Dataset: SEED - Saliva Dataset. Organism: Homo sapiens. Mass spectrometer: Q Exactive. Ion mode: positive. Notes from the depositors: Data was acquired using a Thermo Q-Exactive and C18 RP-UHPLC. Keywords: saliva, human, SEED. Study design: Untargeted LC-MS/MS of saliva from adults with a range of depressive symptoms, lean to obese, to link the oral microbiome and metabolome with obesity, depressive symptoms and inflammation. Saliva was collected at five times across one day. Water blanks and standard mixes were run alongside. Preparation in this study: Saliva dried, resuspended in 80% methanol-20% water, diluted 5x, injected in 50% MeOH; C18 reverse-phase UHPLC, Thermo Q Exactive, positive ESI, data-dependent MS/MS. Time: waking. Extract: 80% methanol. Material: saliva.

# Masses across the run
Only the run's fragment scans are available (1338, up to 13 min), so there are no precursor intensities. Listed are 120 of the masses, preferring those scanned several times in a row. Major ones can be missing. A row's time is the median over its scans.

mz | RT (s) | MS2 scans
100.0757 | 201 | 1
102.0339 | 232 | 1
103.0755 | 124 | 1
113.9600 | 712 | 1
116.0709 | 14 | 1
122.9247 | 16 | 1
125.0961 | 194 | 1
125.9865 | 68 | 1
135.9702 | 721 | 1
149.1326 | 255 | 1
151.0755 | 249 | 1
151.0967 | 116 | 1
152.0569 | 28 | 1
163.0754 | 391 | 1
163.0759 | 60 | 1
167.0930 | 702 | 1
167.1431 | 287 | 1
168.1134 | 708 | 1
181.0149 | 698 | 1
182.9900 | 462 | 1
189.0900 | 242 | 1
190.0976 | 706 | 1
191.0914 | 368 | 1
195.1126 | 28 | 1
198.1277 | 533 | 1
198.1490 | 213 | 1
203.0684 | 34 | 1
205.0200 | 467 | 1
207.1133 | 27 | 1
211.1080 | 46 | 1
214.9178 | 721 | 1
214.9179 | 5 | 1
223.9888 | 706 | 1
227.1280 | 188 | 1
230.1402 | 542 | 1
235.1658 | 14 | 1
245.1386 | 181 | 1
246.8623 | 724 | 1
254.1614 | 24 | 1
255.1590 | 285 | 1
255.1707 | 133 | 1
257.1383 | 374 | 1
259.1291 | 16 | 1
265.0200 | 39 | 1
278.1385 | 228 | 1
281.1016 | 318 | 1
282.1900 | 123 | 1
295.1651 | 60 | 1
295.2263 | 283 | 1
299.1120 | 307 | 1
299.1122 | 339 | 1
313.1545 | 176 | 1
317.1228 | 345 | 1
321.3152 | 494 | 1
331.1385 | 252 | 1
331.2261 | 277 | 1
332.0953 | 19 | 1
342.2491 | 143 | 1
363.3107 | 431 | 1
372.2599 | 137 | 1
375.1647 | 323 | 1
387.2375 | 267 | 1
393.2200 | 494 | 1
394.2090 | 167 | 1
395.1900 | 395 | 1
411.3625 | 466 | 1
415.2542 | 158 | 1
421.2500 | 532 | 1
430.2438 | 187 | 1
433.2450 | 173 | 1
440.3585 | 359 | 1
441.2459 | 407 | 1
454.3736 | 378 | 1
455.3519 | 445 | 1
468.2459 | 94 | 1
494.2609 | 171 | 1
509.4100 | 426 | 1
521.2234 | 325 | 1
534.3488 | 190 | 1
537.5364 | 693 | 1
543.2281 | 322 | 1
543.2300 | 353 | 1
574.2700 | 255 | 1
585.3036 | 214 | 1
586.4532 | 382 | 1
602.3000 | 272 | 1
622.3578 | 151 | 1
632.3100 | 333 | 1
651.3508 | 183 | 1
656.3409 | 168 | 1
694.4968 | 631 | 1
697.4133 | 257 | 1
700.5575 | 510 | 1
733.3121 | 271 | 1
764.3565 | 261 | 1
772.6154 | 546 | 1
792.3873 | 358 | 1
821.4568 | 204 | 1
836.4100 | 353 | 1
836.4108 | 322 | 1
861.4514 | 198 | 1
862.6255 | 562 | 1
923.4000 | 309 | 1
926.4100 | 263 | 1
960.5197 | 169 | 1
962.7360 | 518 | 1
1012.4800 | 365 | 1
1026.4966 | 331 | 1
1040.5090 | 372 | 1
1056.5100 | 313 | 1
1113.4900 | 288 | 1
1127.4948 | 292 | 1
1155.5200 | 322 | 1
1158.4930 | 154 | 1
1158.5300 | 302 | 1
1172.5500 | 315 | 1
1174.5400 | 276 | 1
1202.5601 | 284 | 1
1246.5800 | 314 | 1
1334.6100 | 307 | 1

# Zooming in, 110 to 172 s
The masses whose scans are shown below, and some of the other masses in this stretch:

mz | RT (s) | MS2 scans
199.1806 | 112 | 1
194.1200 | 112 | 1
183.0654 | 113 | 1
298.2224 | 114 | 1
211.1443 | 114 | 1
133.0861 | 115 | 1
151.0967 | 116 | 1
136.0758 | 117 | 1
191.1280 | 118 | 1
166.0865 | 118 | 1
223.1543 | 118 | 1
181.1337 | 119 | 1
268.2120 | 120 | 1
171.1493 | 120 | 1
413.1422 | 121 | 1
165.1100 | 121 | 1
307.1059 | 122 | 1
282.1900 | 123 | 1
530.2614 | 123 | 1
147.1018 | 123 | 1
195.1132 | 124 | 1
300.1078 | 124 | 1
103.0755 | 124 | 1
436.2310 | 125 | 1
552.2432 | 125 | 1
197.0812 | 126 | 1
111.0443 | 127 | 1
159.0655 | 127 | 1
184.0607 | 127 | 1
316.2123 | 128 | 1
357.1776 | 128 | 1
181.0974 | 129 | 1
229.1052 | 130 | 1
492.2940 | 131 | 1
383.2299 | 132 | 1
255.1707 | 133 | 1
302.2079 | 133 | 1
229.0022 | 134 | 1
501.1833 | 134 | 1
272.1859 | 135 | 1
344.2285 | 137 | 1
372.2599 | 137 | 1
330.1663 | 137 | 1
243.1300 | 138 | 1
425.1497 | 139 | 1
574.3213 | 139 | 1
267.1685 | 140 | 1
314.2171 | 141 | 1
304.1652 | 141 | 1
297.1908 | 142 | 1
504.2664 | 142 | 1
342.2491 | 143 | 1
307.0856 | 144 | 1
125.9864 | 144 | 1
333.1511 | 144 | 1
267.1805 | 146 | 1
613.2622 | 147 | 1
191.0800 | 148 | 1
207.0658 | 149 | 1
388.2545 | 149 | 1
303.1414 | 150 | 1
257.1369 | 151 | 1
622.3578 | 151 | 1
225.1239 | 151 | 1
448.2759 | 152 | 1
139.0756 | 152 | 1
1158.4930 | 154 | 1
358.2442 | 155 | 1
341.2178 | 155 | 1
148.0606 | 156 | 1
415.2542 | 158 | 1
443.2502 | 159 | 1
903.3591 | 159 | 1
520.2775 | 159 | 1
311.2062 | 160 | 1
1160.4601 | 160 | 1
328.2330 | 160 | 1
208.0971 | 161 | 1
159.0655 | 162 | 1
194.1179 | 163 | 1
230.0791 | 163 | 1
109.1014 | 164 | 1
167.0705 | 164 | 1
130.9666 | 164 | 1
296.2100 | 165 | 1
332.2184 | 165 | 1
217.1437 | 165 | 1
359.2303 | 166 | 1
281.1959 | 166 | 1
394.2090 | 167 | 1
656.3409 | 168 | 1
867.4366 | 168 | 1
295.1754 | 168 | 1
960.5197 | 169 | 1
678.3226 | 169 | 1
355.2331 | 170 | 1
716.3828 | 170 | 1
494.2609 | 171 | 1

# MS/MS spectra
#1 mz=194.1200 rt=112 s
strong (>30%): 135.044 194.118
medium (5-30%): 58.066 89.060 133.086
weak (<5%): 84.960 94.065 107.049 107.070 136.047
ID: Likely formula C11H15NO2 ([M+H]+, ion C11H16NO2+).
Annotated peaks: m/z 58.066 C3H8N+ (loss of C8H8O2); m/z 107.049 C7H7O+ (loss of C4H9NO); m/z 135.044 C8H7O2+ (loss of C3H9N); m/z 194.118 precursor
Chance of each structure for C11H15NO2 [M+H]+: Butyl 4-aminobenzoate, CCCCOC(=O)c1ccc(N)cc1 0.20; pentyl pyridine-4-carboxylate, CCCCCOC(=O)c1ccncc1 0.04; other 0.76

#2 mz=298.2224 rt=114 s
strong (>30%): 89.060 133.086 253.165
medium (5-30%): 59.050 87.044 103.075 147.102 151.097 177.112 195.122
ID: Tentative composition C13H32NO6+.
Annotated peaks: m/z 59.050 C3H7O+; m/z 87.044 C4H7O2+; m/z 89.060 C4H9O2+; m/z 103.075 C5H11O2+; m/z 133.086 C6H13O3+; m/z 147.102 C7H15O3+; m/z 151.097 C6H15O4+ (loss of C7H17NO2); m/z 195.122 C8H19O5+ (loss of C5H13NO); m/z 253.165 C11H25O6+ (loss of C2H7N)

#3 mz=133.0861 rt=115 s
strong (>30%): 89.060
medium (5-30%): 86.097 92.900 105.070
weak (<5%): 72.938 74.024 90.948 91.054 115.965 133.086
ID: By mass alone: 89.060 C4H9O2+. No formula scored well. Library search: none.

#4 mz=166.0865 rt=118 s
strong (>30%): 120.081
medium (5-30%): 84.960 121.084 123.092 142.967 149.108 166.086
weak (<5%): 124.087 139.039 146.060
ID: Composition C9H12NO2+; not identified further. A better scan would help confirm this.
Annotated peaks: m/z 120.081 C8H10N+ (loss of CH2O2); m/z 166.086 precursor

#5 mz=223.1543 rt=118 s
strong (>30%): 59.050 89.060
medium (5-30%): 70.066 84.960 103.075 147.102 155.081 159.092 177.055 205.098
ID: By mass alone: 147.102 C7H15O3+, 89.060 C4H9O2+, 70.066 C4H8N+, 59.050 C3H7O+. No formula scored well. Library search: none.

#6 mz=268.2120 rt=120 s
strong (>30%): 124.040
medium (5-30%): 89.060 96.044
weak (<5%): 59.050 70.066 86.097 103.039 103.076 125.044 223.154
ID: No formula scored well. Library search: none.

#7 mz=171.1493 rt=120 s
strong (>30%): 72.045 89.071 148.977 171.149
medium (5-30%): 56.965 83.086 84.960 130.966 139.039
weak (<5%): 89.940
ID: [M+H]+ of C9H18N2O; best candidate, uncertain: 3-Cyclohexyl-1,1-dimethylurea, CN(C)C(=O)NC1CCCCC1.
Annotated peaks: m/z 72.045 C3H6NO+ (loss of C6H13N); m/z 83.086 C6H11+ (loss of C3H8N2O); m/z 89.071 C3H9N2O+ (loss of C6H10); m/z 171.149 precursor
Chance of each structure for C9H18N2O [M+H]+: 3-Cyclohexyl-1,1-dimethylurea, CN(C)C(=O)NC1CCCCC1 0.57; other 0.43

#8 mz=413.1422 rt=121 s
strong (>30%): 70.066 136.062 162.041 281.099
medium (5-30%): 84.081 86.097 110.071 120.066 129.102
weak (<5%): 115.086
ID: [M+H]+ of C15H20N6O8, probably N6-Threonylcarbamoyladenosine, CC(O)C(NC(=O)Nc1ncnc2c1ncn2C1OC(CO)C(O)C1O)C(=O)O. Class: Purine nucleosides.
Annotated peaks: m/z 70.066 C4H8N+; m/z 84.081 C5H10N+; m/z 86.097 C5H12N+; m/z 110.071 C5H8N3+; m/z 115.086 C5H11N2O+; m/z 120.066 C4H10NO3+; m/z 129.102 C6H13N2O+; m/z 136.062 C5H6N5+ protonated adenine; m/z 162.041 C6H4N5O+
Chance of each structure for C15H20N6O8 [M+H]+: N6-Threonylcarbamoyladenosine, CC(O)C(NC(=O)Nc1ncnc2c1ncn2C1OC(CO)C(O)C1O)C(=O)O 0.73; CC(O)C(NC(=O)Nc1ncnc2nc[nH]c12)C(=O)OC1OC(CO)C(O)C1O 0.03; other 0.24

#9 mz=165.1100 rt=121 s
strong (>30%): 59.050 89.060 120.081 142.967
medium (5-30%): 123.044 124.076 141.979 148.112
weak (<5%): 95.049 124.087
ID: By mass alone: 89.060 C4H9O2+. No formula scored well. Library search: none.

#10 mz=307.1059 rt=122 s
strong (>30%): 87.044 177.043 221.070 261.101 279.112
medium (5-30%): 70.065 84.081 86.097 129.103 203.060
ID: Likely metal adduct ion.

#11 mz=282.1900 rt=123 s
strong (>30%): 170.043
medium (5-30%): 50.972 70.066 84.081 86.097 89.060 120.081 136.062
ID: By mass alone: 120.081 C8H10N+, 89.060 C4H9O2+, 86.097 C5H12N+, 84.081 C5H10N+, 70.066 C4H8N+. No formula scored well. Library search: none.

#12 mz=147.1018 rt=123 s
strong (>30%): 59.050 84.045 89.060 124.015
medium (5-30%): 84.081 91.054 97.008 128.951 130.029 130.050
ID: By mass alone: 89.060 C4H9O2+, 84.081 C5H10N+, 59.050 C3H7O+. No formula scored well. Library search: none.

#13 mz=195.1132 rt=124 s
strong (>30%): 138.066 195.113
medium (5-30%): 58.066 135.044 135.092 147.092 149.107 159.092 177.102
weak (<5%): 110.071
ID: Likely formula C10H14N2O2 ([M+H]+, ion C10H15N2O2+).
Annotated peaks: m/z 58.066 C3H8N+ (loss of C7H7NO2); m/z 135.044 C8H7O2+ (loss of C2H8N2); m/z 135.092 C8H11N2+ (loss of C2H4O2); m/z 147.092 C9H11N2+ (loss of CH4O2); m/z 149.107 C9H13N2+ (loss of CH2O2); m/z 159.092 C10H11N2+ (loss of 2 H2O); m/z 177.102 C10H13N2O+ (loss of H2O); m/z 195.113 precursor

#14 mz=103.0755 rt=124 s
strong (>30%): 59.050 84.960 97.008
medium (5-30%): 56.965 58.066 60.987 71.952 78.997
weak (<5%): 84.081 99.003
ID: Composition C5H11O2+; not identified further. Much of the strong signal is not assigned to this ion.

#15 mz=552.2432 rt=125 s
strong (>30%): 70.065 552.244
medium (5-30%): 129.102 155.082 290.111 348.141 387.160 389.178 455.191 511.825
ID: Tentative composition C26H35N5NaO7+.
Annotated peaks: m/z 70.065 C4H8N+; m/z 129.102 C6H13N2O+; m/z 155.082 C7H11N2O2+; m/z 455.191 C21H28N4NaO6+ (loss of C5H7NO); m/z 552.244 precursor

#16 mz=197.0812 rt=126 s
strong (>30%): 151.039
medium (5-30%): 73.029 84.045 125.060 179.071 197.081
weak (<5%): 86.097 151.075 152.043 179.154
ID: [M+H]+ of C10H12O4; best candidate, uncertain: beta-Hydroxypropiovanillone, COc1cc(C(=O)CCO)ccc1O. Class: Organooxygen compounds.
Annotated peaks: m/z 73.029 C3H5O2+ (loss of C7H8O2); m/z 125.060 C7H9O2+ (loss of C3H4O2); m/z 151.039 C8H7O3+ (loss of C2H6O); m/z 179.071 C10H11O3+ (loss of H2O); m/z 197.081 precursor
Chance of each structure for C10H12O4 [M+H]+: beta-Hydroxypropiovanillone, COc1cc(C(=O)CCO)ccc1O 0.56; 3-hydroxy-1-(3-hydroxy-4-methoxyphenyl)propan-1-one, COc1ccc(C(=O)CCO)cc1O 0.03; other 0.41

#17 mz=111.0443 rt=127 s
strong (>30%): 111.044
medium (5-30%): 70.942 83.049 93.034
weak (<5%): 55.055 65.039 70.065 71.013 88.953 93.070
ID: Likely formula C6H6O2 ([M+H]+, ion C6H7O2+).
Annotated peaks: m/z 55.055 C4H7+ (loss of C2O2); m/z 65.039 C5H5+ (loss of CH2O2); m/z 71.013 C3H3O2+ (loss of C3H4); m/z 83.049 C5H7O+ (loss of CO); m/z 93.034 C6H5O+ (loss of H2O); m/z 111.044 precursor
Chance of each structure for C6H6O2 [M+H]+: 2-methyl-4h-pyran-4-one, Cc1cc(=O)cco1 0.16; 3-methylpyran-4-one, Cc1coccc1=O 0.05; other 0.79

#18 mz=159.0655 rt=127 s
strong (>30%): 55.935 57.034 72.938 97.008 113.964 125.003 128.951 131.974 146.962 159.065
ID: Tentative composition C7H11O4+. A better scan would help confirm this. Much of the strong signal is not assigned to this ion.

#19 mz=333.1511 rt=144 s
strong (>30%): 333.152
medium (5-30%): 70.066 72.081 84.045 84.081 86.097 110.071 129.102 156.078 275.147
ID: By mass alone: 129.102 C6H13N2O+, 110.071 C5H8N3+, 86.097 C5H12N+, 84.081 C5H10N+, 84.045 C4H6NO+, 72.081 C4H10N+, 70.066 C4H8N+. No formula scored well. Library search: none.

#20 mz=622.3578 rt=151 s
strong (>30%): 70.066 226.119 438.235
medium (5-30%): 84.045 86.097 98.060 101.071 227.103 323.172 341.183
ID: Likely formula C29H47N7O8 ([M+H]+, ion C29H48N7O8+). Class: Polypeptides.
Annotated peaks: m/z 70.066 C4H8N+; m/z 84.045 C4H6NO+; m/z 86.097 C5H12N+; m/z 98.060 C5H8NO+; m/z 101.071 C4H9N2O+; m/z 226.119 C10H16N3O3+; m/z 227.103 C10H15N2O4+; m/z 323.172 C15H23N4O4+; m/z 341.183 C15H25N4O5+; m/z 438.235 C20H32N5O6+ (loss of C9H16N2O2)

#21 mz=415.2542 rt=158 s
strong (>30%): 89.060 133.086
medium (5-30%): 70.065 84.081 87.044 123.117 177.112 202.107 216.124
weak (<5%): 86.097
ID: [M+H]+ of C18H38O10, probably Nonaethylene glycol, OCCOCCOCCOCCOCCOCCOCCOCCOCCO.
Annotated peaks: m/z 87.044 C4H7O2+; m/z 89.060 C4H9O2+; m/z 123.117 C9H15+; m/z 133.086 C6H13O3+; m/z 177.112 C8H17O4+
Chance of each structure for C18H38O10 [M+H]+: Nonaethylene glycol, OCCOCCOCCOCCOCCOCCOCCOCCOCCO 0.74; other 0.26

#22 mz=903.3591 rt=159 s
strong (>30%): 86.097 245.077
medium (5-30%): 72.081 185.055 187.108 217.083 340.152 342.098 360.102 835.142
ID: By mass alone: 86.097 C5H12N+, 72.081 C4H10N+. No formula scored well. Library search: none.

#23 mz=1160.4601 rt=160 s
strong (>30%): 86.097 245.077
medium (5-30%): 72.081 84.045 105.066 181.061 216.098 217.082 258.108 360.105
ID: By mass alone: 105.066 C3H9N2O2+, 86.097 C5H12N+, 84.045 C4H6NO+, 72.081 C4H10N+. No formula scored well. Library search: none.

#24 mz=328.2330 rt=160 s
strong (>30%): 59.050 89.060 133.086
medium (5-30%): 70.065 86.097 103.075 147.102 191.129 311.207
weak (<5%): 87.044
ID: [M+NH4]+ of C14H30O7; best candidate, uncertain: COCCOCCOCCOCCOCCOCCOC. Class: Organooxygen compounds.
Annotated peaks: m/z 59.050 C3H7O+; m/z 87.044 C4H7O2+; m/z 89.060 C4H9O2+; m/z 103.075 C5H11O2+; m/z 133.086 C6H13O3+; m/z 147.102 C7H15O3+; m/z 311.207 C14H31O7+ (loss of NH3)
Chance of each structure for C14H30O7 [M+NH4]+: COCCOCCOCCOCCOCCOCCOC 0.59; other 0.41

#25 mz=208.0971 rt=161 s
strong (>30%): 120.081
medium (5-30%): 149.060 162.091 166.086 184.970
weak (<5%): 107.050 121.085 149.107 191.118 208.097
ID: N-acetylphenylalanine, C11H13NO3, [M+H]+, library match (level 2). SMILES CC(=O)NC(Cc1ccccc1)C(=O)O.
Annotated peaks: m/z 120.081 C8H10N+ phenylalanine immonium; m/z 149.060 C9H9O2+ (loss of C2H5NO); m/z 162.091 C10H12NO+ (loss of CH2O2); m/z 166.086 C9H12NO2+ (loss of C2H2O); m/z 208.097 precursor

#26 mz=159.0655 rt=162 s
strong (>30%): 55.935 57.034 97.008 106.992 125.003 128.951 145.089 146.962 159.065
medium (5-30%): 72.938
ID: Tentative composition C7H11O4+. A better scan would help confirm this. Much of the strong signal is not assigned to this ion.

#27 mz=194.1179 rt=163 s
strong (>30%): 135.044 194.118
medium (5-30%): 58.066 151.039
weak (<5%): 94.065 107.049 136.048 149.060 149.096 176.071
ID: [M]+ of C11H16NO2; best candidate, uncertain: (4-carboxyphenyl)methyl-trimethylazanium, C[N+](C)(C)Cc1ccc(C(=O)O)cc1.
Annotated peaks: m/z 58.066 C3H8N+ (loss of C8H8O2); m/z 107.049 C7H7O+ (loss of C4H9NO); m/z 135.044 C8H7O2+ (loss of C3H9N); m/z 194.118 precursor
Chance of each structure for C11H16NO2 [M]+: (4-carboxyphenyl)methyl-trimethylazanium, C[N+](C)(C)Cc1ccc(C(=O)O)cc1 0.56; (3-carboxyphenyl)methyl-trimethylazanium, C[N+](C)(C)Cc1cccc(C(=O)O)c1 0.06; other 0.38

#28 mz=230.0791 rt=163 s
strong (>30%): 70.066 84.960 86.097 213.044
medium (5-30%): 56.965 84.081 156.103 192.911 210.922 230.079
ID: Elutes with scan 25, and together they fit one molecule, C11H13NO3, as [M+H]+ there and [M+Na]+ here. The ion is then C11H13NNaO3+.

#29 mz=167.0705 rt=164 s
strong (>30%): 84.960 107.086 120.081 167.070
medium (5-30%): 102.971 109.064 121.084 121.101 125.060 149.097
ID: Mass differences fit C2H2O to 125.060. By mass alone: 125.060 C7H9O2+, 107.086 C8H11+. No formula scored well. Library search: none.

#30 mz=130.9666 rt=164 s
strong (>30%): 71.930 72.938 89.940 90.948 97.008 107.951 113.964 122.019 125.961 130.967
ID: Reads as iron adduct ion (FeC2H5NO2+).

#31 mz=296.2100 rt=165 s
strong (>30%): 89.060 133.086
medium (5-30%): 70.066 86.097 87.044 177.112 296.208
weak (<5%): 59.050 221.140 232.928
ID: Likely formula C13H29NO6 ([M+H]+, ion C13H30NO6+).
Annotated peaks: m/z 59.050 C3H7O+; m/z 70.066 C4H8N+; m/z 86.097 C5H12N+; m/z 87.044 C4H7O2+; m/z 89.060 C4H9O2+; m/z 133.086 C6H13O3+ (loss of C7H17NO3); m/z 177.112 C8H17O4+ (loss of C5H13NO2); m/z 296.208 precursor

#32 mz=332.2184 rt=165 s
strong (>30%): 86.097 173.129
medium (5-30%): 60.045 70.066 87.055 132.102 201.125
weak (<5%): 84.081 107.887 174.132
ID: Likely formula C15H29N3O5 ([M+H]+, ion C15H30N3O5+).
Annotated peaks: m/z 60.045 C2H6NO+; m/z 70.066 C4H8N+; m/z 86.097 C5H12N+; m/z 87.055 C3H7N2O+; m/z 132.102 C6H14NO2+; m/z 173.129 C8H17N2O2+ (loss of C7H13NO3); m/z 201.125 C9H17N2O3+ (loss of C6H13NO2)
Chance of each structure for C15H29N3O5 [M+H]+: Ser-Ile-Ile, CCC(C)C(NC(=O)C(NC(=O)C(N)CO)C(C)CC)C(=O)O 0.16; Ser-Ile-Leu, CCC(C)C(NC(=O)C(N)CO)C(=O)NC(CC(C)C)C(=O)O 0.10; Ser-Leu-Leu, CC(C)CC(NC(=O)C(CC(C)C)NC(=O)C(N)CO)C(=O)O 0.04; Ser-Leu-Ile, CCC(C)C(NC(=O)C(CC(C)C)NC(=O)C(N)CO)C(=O)O 0.04; other 0.66

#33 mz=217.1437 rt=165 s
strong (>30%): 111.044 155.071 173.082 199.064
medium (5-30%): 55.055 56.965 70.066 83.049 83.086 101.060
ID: By mass alone: 101.060 C5H9O2+, 83.086 C6H11+, 83.049 C5H7O+, 70.066 C4H8N+, 55.055 C4H7+. No formula scored well. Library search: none.

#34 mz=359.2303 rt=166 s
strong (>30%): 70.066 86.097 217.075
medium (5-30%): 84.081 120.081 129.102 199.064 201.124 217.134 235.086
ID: Likely formula C16H30N4O5 ([M+H]+, ion C16H31N4O5+). A better scan would help confirm this.
Annotated peaks: m/z 70.066 C4H8N+; m/z 84.081 C5H10N+; m/z 86.097 C5H12N+; m/z 120.081 C8H10N+; m/z 129.102 C6H13N2O+; m/z 201.124 C9H17N2O3+ (loss of C7H14N2O2); m/z 217.134 C13H17N2O+

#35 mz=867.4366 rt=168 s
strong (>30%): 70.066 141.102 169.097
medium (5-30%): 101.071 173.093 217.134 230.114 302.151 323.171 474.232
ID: Likely formula C41H58N10O11 ([M+H]+, ion C41H59N10O11+). Class: Polypeptides.
Annotated peaks: m/z 70.066 C4H8N+; m/z 101.071 C4H9N2O+; m/z 141.102 C7H13N2O+; m/z 169.097 C8H13N2O2+; m/z 173.093 C7H13N2O3+; m/z 217.134 C13H17N2O+; m/z 302.151 C16H20N3O3+

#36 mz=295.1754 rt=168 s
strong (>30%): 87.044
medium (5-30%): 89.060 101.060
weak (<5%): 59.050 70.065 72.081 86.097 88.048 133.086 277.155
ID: Likely formula C13H26O7 ([M+H]+, ion C13H27O7+).
Annotated peaks: m/z 87.044 C4H7O2+; m/z 89.060 C4H9O2+; m/z 101.060 C5H9O2+ (loss of C8H18O5); m/z 133.086 C6H13O3+ (loss of C7H14O4)

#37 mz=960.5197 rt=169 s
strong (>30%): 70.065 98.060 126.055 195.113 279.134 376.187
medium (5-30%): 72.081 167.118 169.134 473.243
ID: Tentative composition C49H70N9O11+.
Annotated peaks: m/z 70.065 C4H8N+; m/z 72.081 C4H10N+; m/z 98.060 C5H8NO+; m/z 126.055 C6H8NO2+; m/z 167.118 C9H15N2O+; m/z 169.134 C9H17N2O+; m/z 195.113 C10H15N2O2+; m/z 279.134 C14H19N2O4+

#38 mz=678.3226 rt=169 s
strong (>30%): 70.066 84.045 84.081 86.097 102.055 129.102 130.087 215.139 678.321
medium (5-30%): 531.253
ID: Likely formula C32H45N7O8 ([M+Na]+, ion C32H45N7NaO8+). A better scan would help confirm this.
Annotated peaks: m/z 70.066 C4H8N+; m/z 84.045 C4H6NO+; m/z 84.081 C5H10N+; m/z 86.097 C5H12N+; m/z 102.055 C4H8NO2+; m/z 129.102 C6H13N2O+; m/z 130.087 C6H12NO2+; m/z 215.139 C10H19N2O3+; m/z 531.253 C23H36N6NaO7+ (loss of C9H9NO); m/z 678.321 precursor

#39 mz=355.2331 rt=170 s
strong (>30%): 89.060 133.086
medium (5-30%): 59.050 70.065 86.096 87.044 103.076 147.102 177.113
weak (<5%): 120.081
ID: Likely formula C16H34O8 ([M+H]+, ion C16H35O8+). Class: Organooxygen compounds.
Annotated peaks: m/z 59.050 C3H7O+; m/z 87.044 C4H7O2+; m/z 89.060 C4H9O2+; m/z 103.076 C5H11O2+; m/z 133.086 C6H13O3+; m/z 147.102 C7H15O3+; m/z 177.113 C8H17O4+ (loss of C8H18O4)
Chance of each structure for C16H34O8 [M+H]+: COCCOCCOCCOCCOCCOCCOCCOC 0.23; COCCOCCOCCOCCOCCOCCOCCCO 0.05; other 0.72

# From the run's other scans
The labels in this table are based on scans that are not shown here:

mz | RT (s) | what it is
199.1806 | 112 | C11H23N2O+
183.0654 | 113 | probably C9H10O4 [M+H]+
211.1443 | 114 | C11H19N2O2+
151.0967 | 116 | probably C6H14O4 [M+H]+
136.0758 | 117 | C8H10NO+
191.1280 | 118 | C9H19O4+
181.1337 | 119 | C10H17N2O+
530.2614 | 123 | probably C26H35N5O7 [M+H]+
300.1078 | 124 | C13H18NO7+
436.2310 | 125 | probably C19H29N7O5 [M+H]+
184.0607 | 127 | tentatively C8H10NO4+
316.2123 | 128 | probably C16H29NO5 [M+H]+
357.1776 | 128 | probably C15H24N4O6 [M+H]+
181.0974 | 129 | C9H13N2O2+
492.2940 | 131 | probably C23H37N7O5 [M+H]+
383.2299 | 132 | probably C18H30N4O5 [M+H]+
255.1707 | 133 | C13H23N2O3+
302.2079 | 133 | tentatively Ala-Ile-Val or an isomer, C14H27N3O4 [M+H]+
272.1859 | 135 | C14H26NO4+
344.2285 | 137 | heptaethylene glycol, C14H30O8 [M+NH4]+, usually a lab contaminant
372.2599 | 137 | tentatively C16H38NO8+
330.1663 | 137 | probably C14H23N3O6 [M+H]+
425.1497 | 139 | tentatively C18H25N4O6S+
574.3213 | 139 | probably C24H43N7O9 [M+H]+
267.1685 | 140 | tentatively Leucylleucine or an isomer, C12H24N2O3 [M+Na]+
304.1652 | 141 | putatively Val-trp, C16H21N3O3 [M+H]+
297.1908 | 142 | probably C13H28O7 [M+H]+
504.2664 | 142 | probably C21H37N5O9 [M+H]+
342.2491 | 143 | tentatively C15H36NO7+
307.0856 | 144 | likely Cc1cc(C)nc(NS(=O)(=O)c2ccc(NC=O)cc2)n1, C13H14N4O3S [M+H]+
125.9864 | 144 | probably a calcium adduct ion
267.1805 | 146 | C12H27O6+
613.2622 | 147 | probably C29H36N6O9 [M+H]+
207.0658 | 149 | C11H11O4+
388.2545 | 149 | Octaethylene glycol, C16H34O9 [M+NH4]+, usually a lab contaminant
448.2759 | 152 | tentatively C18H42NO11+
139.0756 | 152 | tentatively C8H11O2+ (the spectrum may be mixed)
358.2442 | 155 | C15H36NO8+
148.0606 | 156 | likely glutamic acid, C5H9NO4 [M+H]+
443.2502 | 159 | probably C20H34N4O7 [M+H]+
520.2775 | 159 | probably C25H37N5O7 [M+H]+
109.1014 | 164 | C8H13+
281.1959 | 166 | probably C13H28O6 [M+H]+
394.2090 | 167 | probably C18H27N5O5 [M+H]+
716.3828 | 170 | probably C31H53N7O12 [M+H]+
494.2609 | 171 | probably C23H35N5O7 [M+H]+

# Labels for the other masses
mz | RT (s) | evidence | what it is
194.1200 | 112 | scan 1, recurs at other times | probably C11H15NO2 [M+H]+ (perhaps background, or a peak's tail)
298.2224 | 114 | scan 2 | tentatively C13H32NO6+
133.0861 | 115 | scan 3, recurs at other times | not assigned (perhaps background, or a peak's tail)
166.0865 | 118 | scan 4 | probably C9H12NO2+
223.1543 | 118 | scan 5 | not assigned
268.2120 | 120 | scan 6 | not assigned
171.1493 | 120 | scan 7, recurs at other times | tentatively 3-Cyclohexyl-1,1-dimethylurea, C9H18N2O [M+H]+ (perhaps background, or a peak's tail)
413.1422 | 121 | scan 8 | likely N6-Threonylcarbamoyladenosine, C15H20N6O8 [M+H]+
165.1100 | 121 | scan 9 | not assigned
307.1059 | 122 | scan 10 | probably a metal adduct ion
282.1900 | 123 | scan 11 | not assigned
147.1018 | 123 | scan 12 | not assigned
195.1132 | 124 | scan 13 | probably C10H14N2O2 [M+H]+
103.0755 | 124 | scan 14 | probably C5H11O2+ (the spectrum may be mixed)
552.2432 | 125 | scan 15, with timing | probably [M+Na]+ of the molecule that gives 530.2614 (C26H35N5O7)
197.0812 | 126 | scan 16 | tentatively beta-Hydroxypropiovanillone, C10H12O4 [M+H]+
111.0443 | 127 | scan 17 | probably C6H6O2 [M+H]+
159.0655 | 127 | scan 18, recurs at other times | tentatively C7H11O4+ (the spectrum may be mixed) (perhaps background, or a peak's tail)
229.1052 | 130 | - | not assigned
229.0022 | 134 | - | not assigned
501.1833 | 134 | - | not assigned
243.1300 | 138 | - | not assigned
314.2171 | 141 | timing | probably [M+NH4]+ of the molecule that gives 297.1908 (C13H28O7)
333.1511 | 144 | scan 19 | not assigned
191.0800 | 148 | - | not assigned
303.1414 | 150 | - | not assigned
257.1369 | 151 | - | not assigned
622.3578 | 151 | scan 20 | probably C29H47N7O8 [M+H]+
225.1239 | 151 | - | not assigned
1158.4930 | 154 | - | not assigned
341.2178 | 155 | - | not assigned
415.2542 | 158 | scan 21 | likely Nonaethylene glycol, C18H38O10 [M+H]+, usually a lab contaminant
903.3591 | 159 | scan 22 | not assigned
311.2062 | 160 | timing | probably [M+H]+ of the molecule that gives 328.2330 (tentatively COCCOCCOCCOCCOCCOCCOC), usually a lab contaminant
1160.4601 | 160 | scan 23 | not assigned
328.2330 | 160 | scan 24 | tentatively COCCOCCOCCOCCOCCOCCOC, C14H30O7 [M+NH4]+, usually a lab contaminant
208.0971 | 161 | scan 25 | putatively N-acetylphenylalanine, C11H13NO3 [M+H]+
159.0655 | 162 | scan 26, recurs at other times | tentatively C7H11O4+ (the spectrum may be mixed) (perhaps background, or a peak's tail)
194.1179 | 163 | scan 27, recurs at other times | tentatively (4-carboxyphenyl)methyl-trimethylazanium, C11H16NO2 [M]+, usually a lab contaminant (perhaps background, or a peak's tail)
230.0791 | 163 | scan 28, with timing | probably [M+Na]+ of the molecule that gives 208.0971 (putatively N-acetylphenylalanine)
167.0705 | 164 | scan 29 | not assigned
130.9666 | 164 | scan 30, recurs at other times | probably an iron adduct ion (perhaps background, or a peak's tail)
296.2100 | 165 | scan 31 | probably C13H29NO6 [M+H]+
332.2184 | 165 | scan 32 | probably C15H29N3O5 [M+H]+
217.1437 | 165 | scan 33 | not assigned
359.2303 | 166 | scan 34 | probably C16H30N4O5 [M+H]+
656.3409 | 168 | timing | probably [M+H]+ of the molecule that gives 678.3226 (C32H45N7O8)
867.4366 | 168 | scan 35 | probably C41H58N10O11 [M+H]+
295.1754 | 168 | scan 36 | probably C13H26O7 [M+H]+
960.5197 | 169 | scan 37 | tentatively C49H70N9O11+
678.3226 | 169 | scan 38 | probably C32H45N7O8 [M+Na]+
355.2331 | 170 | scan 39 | probably C16H34O8 [M+H]+

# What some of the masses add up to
- At 123 s, 2 masses probably come from one molecule, C26H35N5O7: 530.2614 [M+H]+ and 552.2432 [M+Na]+.
- At 142 s, 2 masses probably come from one molecule, C13H28O7: 297.1908 [M+H]+ and 314.2171 [M+NH4]+.
- At 160 s, 2 masses probably come from one molecule, tentatively COCCOCCOCCOCCOCCOCCOC (C14H30O7), usually a lab contaminant: 328.2330 [M+NH4]+ and 311.2062 [M+H]+.
- At 161 s, 2 masses probably come from one molecule, putatively N-acetylphenylalanine (C11H13NO3): 208.0971 [M+H]+ and 230.0791 [M+Na]+.
- At 169 s, 2 masses probably come from one molecule, C32H45N7O8: 678.3226 [M+Na]+ and 656.3409 [M+H]+.